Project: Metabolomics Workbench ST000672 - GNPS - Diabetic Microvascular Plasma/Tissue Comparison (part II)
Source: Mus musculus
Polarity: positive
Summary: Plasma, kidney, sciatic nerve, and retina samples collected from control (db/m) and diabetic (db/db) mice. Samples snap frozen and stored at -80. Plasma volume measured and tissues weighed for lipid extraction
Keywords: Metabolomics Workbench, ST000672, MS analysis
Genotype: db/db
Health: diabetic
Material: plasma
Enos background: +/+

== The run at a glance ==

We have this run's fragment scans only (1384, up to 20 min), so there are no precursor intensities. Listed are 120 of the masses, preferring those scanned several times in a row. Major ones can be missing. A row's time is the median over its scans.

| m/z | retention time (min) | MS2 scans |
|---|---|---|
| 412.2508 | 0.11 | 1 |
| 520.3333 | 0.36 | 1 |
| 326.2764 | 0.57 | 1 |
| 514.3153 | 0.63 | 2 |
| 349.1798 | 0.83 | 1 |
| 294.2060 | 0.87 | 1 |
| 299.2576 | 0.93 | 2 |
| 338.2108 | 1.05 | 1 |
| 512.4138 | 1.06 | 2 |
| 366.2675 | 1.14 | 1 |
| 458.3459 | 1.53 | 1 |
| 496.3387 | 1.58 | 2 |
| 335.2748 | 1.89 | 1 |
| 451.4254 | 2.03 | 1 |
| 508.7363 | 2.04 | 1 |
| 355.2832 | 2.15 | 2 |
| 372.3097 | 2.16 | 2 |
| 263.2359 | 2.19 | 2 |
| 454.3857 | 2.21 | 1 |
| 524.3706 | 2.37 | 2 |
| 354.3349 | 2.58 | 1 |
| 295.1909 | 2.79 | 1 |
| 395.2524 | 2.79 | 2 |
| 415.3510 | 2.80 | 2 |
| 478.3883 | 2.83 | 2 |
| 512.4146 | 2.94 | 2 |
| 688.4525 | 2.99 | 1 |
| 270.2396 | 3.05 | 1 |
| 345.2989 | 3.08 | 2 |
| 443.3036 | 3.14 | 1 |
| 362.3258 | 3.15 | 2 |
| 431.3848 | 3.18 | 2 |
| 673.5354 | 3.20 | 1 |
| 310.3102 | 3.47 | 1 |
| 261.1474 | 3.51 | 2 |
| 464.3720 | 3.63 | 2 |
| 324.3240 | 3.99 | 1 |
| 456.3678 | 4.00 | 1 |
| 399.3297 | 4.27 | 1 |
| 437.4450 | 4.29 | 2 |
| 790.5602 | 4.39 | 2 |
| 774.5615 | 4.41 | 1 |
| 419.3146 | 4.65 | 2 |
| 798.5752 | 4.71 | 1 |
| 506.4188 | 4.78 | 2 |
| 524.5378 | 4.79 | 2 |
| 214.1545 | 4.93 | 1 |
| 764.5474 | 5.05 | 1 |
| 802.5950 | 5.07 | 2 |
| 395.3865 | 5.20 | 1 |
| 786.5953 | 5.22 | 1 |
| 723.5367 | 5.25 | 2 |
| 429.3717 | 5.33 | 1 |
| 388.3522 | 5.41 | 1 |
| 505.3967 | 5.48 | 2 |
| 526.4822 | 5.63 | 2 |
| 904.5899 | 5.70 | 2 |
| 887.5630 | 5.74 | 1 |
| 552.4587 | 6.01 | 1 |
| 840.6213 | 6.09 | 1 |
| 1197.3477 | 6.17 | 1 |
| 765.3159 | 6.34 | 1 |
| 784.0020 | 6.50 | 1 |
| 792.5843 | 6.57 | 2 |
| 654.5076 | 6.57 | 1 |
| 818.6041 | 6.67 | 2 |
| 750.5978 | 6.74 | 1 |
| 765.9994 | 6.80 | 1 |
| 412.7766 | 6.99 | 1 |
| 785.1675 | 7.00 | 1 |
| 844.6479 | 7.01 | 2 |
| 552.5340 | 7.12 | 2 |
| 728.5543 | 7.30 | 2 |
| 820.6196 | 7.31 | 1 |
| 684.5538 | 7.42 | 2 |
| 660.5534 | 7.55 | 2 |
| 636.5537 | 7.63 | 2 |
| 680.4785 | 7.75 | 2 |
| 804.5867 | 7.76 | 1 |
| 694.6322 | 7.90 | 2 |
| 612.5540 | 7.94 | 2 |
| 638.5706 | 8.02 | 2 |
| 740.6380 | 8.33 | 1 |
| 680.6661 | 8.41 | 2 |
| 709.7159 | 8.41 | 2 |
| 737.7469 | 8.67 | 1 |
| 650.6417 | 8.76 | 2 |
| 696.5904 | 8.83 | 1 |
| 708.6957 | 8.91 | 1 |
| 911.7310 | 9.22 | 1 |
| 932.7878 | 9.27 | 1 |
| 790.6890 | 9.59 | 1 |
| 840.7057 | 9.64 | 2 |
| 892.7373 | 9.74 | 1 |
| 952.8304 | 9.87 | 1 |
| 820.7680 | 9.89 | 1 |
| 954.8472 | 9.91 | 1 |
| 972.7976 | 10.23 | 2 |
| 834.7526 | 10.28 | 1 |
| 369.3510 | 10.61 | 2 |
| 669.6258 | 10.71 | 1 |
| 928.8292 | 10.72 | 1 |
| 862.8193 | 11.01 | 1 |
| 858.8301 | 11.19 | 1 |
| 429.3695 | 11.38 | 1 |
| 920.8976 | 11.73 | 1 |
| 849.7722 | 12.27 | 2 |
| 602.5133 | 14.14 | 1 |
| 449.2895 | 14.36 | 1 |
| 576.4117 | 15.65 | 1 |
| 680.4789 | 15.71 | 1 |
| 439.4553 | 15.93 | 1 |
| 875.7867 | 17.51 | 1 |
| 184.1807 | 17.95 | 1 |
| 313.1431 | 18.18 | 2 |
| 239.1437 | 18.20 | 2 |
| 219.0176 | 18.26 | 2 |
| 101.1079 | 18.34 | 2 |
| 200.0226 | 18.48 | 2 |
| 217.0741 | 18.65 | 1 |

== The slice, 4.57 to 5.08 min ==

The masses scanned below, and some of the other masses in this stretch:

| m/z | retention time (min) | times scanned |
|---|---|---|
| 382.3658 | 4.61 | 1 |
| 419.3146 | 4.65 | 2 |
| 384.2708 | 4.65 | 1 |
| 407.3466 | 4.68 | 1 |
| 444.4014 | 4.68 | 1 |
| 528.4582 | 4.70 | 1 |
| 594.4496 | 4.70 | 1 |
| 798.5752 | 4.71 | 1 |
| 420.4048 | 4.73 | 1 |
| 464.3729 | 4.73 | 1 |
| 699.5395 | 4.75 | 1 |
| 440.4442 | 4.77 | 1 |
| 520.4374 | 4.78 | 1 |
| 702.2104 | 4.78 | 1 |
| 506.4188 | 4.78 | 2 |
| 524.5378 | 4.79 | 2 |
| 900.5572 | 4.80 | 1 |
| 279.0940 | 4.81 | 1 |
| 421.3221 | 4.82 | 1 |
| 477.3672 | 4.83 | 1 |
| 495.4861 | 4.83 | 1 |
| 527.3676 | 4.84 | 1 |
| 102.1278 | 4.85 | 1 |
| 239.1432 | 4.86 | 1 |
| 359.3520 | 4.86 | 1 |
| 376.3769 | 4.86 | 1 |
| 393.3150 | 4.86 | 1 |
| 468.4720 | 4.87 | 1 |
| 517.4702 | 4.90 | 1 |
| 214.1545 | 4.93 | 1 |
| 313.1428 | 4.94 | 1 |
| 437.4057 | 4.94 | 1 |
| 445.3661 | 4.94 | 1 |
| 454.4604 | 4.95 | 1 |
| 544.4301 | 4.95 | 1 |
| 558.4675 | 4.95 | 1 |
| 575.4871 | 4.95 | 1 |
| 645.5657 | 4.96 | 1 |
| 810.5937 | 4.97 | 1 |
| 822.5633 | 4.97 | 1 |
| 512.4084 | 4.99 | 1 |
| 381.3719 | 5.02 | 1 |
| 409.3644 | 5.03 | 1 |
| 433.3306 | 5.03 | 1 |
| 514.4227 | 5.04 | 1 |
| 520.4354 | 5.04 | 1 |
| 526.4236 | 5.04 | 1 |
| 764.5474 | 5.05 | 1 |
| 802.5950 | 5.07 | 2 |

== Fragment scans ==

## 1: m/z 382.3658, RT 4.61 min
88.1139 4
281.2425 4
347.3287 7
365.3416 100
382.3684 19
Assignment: Ion C24H48NO2+, likely [M+NH4]+ of C24H44O2; structure open. Estimated probability 0.80.
Peak assignments:
347.3287 C24H43O+ loss of H2O + NH3
365.3416 C24H45O2+ loss of NH3
382.3684 C24H48NO2+ (precursor)

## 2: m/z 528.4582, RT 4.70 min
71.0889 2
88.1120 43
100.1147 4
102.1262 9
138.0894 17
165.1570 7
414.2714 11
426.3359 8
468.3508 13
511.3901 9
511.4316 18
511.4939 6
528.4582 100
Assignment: Precursor loses NH3 to 511.4316. Fragments with one fitting formula: 88.1120 C5H14N+.

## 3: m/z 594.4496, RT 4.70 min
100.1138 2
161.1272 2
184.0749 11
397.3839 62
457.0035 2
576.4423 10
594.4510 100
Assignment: Probably PC O-23:0, C31H64NO7P, as [M+H]+. Estimated probability 0.79.
Peak assignments:
184.0749 C12H10NO+
397.3839 C29H49+
576.4423 C31H63NO6P+ loss of H2O
594.4510 C31H65NO7P+ (precursor)

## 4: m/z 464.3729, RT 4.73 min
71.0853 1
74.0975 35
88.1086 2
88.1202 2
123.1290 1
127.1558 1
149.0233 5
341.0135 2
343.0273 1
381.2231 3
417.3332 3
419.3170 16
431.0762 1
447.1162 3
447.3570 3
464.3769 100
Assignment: Tentative composition C28H50NO4+. A better scan would help confirm this. Estimated probability 0.83.
Peak assignments:
74.0975 C4H12N+
149.0233 C8H5O3+
419.3170 C26H43O4+ loss of C2H7N
464.3769 C28H50NO4+ (precursor)

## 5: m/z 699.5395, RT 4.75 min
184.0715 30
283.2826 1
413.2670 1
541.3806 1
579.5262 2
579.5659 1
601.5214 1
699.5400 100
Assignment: Tentative composition C39H76N2O6P+. Another ion of the same compound would help confirm this.

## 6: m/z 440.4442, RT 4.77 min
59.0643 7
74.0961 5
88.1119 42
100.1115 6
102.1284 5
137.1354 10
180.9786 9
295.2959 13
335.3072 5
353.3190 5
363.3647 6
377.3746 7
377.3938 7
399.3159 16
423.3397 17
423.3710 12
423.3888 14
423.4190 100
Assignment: Tentative composition C28H58NO2+. Estimated probability 0.90.
Peak assignments:
363.3647 C25H47O+
423.4190 C28H55O2+ loss of NH3

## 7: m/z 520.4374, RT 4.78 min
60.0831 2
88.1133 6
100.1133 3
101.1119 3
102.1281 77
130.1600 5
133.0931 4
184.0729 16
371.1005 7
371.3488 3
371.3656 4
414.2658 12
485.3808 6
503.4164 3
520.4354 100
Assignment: Fragments with one fitting formula: 130.1600 C8H20N+, 102.1281 C6H16N+. Ranked ion formulas (unconfirmed): C29H62NO4S+, score 0.41; C32H58NO4+, score 0.11.

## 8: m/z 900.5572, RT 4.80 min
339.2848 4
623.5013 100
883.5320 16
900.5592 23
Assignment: Ion C47H83NO13P+, likely [M+NH4]+ of C47H79O13P; structure open. Estimated probability 0.97.
Peak assignments:
883.5320 C47H80O13P+ loss of NH3
900.5592 C47H83NO13P+ (precursor)

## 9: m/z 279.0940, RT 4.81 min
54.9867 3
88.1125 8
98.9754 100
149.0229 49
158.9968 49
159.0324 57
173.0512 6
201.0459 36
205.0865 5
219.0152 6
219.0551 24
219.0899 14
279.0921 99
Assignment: Ion formula C18H16OP+; adduct and structure open. Some main peaks are unassigned, so the spectrum may be mixed.

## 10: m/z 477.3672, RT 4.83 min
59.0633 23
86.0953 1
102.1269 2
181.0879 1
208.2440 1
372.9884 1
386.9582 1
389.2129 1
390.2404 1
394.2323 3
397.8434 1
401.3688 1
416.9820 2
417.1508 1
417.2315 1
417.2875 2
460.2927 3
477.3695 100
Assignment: Tentative composition C28H49N2O4+. Another ion of the same compound would help confirm this.

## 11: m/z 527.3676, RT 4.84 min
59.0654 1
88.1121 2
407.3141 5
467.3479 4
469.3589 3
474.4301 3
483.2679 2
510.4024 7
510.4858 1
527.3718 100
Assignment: Precursor loses C2H4O2 to 467.3479. Fragments with one fitting formula: 88.1121 C5H14N+.

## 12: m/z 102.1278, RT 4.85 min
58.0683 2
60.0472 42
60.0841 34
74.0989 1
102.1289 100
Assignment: Tentative composition C6H16N+.

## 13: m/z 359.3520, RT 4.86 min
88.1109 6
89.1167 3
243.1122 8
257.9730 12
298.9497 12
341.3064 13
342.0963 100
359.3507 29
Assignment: Tentative composition C22H47O3+. Another ion of the same compound would help confirm this.

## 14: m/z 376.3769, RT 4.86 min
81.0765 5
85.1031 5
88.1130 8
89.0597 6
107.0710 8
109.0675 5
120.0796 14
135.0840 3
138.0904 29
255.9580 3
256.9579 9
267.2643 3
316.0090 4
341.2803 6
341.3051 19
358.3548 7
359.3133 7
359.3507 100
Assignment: Precursor loses NH3 to 359.3507. Fragments with one fitting formula: 107.0710 C4H11O3+, 89.0597 C4H9O2+, 88.1130 C5H14N+.

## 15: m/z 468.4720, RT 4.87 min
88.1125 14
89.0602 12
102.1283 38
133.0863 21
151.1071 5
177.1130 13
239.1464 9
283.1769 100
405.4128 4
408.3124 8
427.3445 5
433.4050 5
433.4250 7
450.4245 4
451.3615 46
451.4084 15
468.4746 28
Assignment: Fragments with one fitting formula: 151.1071 C5H15N2O3+, 102.1283 C6H16N+, 89.0602 C4H9O2+, 88.1125 C5H14N+.

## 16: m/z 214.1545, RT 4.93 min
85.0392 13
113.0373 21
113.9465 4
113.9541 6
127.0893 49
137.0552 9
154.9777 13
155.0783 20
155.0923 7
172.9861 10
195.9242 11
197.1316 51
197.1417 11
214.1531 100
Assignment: Fragments with one fitting formula: 155.0923 C6H11N4O+, 85.0392 C3H5N2O+.

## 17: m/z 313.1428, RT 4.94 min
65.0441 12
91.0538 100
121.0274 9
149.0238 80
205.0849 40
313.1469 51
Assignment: Ranked ion formulas (unconfirmed): C19H21O4+, score 0.89. If right, neutral C19H20O4, [M+H]+. Under C19H21O4+: fragment formulas: 205.0849 C12H13O3+, 149.0238 C8H5O3+, 121.0274 C7H5O2+, 91.0538 C7H7+.

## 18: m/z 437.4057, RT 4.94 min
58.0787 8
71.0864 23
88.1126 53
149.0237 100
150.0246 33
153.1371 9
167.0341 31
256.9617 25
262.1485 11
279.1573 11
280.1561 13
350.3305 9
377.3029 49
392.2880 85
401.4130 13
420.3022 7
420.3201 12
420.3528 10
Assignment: Fragments with one fitting formula: 88.1126 C5H14N+, 71.0864 C5H11+.

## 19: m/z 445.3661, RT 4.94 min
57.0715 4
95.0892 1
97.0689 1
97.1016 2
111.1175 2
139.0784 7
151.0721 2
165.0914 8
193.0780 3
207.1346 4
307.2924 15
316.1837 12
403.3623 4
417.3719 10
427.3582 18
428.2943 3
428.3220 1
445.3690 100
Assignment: Tentative composition C29H49O3+.

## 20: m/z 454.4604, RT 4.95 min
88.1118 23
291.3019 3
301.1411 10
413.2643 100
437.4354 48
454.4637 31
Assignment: Tentative composition C29H60NO2+.

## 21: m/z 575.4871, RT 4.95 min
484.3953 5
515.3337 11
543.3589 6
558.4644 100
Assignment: Precursor loses NH3 to 558.4644. Ranked ion formulas (unconfirmed): C34H63N4O3+, score 0.64.

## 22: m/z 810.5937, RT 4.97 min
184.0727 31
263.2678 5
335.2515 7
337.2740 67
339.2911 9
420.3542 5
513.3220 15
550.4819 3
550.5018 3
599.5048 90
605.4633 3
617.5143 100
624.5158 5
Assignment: Tentatively the lipid PC 36:1 (C44H86NO8P, [M+Na]+). Another ion of the same compound would help confirm this. Estimated probability 0.63.
Peak assignments:
337.2740 C21H37O3+
339.2911 C21H39O3+

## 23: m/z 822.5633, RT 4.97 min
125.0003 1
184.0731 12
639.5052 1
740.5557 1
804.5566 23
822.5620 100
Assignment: Probably PC 38:6;O, C46H80NO9P, as [M+H]+. Estimated probability 0.82.
Peak assignments:
125.0003 C2H6O4P+
184.0731 C5H15NO4P+
804.5566 C46H79NO8P+ loss of H2O
822.5620 C46H81NO9P+ (precursor)

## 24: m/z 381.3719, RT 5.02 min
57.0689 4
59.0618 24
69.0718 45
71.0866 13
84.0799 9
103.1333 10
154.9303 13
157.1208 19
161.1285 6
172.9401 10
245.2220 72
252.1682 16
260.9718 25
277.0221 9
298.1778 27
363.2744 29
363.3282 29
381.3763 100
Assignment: Fragments with one fitting formula: 84.0799 C5H10N+, 71.0866 C5H11+, 57.0689 C4H9+.

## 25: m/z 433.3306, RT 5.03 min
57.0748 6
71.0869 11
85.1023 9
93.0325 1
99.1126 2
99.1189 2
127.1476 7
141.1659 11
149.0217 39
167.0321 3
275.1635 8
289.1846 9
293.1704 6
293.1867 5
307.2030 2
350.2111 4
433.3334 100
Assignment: Ion formula C27H45O4+; adduct and structure open. A better scan would help confirm this.

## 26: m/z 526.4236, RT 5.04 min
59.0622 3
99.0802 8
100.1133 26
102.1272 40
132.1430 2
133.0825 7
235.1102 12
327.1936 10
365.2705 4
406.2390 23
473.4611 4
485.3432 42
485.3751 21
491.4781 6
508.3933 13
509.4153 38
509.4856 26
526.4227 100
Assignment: Fragments with one fitting formula: 102.1272 C6H16N+, 100.1133 C6H14N+.

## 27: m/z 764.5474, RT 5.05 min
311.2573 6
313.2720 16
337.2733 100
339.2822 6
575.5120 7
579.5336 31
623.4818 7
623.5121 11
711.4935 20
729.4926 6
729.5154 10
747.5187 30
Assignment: Ion C40H79NO10P+, likely [M+NH4]+ of C40H75O10P; structure open. Estimated probability 0.70. Class: Glycerophospholipids.
Peak assignments:
311.2573 C19H35O3+
313.2720 C19H37O3+
337.2733 C21H37O3+
579.5336 C37H71O4+
623.4818 C37H68O5P+
711.4935 C40H72O8P+ loss of 2 H2O + NH3
747.5187 C40H76O10P+ loss of NH3

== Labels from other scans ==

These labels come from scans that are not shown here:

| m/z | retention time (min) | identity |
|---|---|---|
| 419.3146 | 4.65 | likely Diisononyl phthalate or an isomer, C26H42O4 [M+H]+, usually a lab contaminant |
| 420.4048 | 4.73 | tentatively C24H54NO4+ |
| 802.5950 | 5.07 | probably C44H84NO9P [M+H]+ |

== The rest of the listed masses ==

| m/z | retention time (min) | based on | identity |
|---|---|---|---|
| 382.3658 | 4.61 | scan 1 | probably C24H44O2 [M+NH4]+ |
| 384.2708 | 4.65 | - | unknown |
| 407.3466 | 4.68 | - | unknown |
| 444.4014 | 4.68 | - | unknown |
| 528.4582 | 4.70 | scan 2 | unknown |
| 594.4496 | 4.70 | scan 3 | likely PC O-23:0, C31H64NO7P [M+H]+ |
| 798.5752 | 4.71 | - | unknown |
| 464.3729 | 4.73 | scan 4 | tentatively C28H50NO4+ |
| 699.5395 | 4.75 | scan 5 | tentatively C39H76N2O6P+ |
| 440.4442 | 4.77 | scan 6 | tentatively C28H58NO2+ |
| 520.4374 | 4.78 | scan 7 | unknown |
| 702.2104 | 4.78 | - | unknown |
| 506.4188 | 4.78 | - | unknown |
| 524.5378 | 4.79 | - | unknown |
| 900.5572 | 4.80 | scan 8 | probably C47H79O13P [M+NH4]+ |
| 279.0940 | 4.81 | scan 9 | probably C18H16OP+ (the spectrum may be mixed) |
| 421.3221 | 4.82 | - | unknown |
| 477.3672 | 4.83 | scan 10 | tentatively C28H49N2O4+ |
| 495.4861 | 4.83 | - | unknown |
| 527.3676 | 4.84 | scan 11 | unknown |
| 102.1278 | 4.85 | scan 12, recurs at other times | tentatively C6H16N+ (perhaps background, or a peak's tail) |
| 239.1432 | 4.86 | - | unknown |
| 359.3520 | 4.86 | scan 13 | tentatively C22H47O3+ |
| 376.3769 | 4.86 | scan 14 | unknown |
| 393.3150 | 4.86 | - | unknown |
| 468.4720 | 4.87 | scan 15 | unknown |
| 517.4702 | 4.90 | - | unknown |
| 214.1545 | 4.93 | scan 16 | unknown |
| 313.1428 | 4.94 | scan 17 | unknown |
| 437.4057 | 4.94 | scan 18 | unknown |
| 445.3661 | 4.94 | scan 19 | tentatively C29H49O3+ |
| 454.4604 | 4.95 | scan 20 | tentatively C29H60NO2+ |
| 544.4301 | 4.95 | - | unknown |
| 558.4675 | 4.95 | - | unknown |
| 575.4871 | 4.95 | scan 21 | unknown |
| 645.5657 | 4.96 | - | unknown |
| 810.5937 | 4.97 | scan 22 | tentatively PC 36:1, C44H86NO8P [M+Na]+ |
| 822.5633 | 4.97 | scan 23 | likely PC 38:6;O, C46H80NO9P [M+H]+ |
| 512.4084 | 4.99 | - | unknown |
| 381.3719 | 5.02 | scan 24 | unknown |
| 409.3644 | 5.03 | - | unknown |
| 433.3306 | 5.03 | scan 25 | probably C27H45O4+ |
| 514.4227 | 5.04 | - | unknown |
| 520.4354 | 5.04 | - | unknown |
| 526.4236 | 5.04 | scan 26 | unknown |
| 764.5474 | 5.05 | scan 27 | probably C40H75O10P [M+NH4]+ |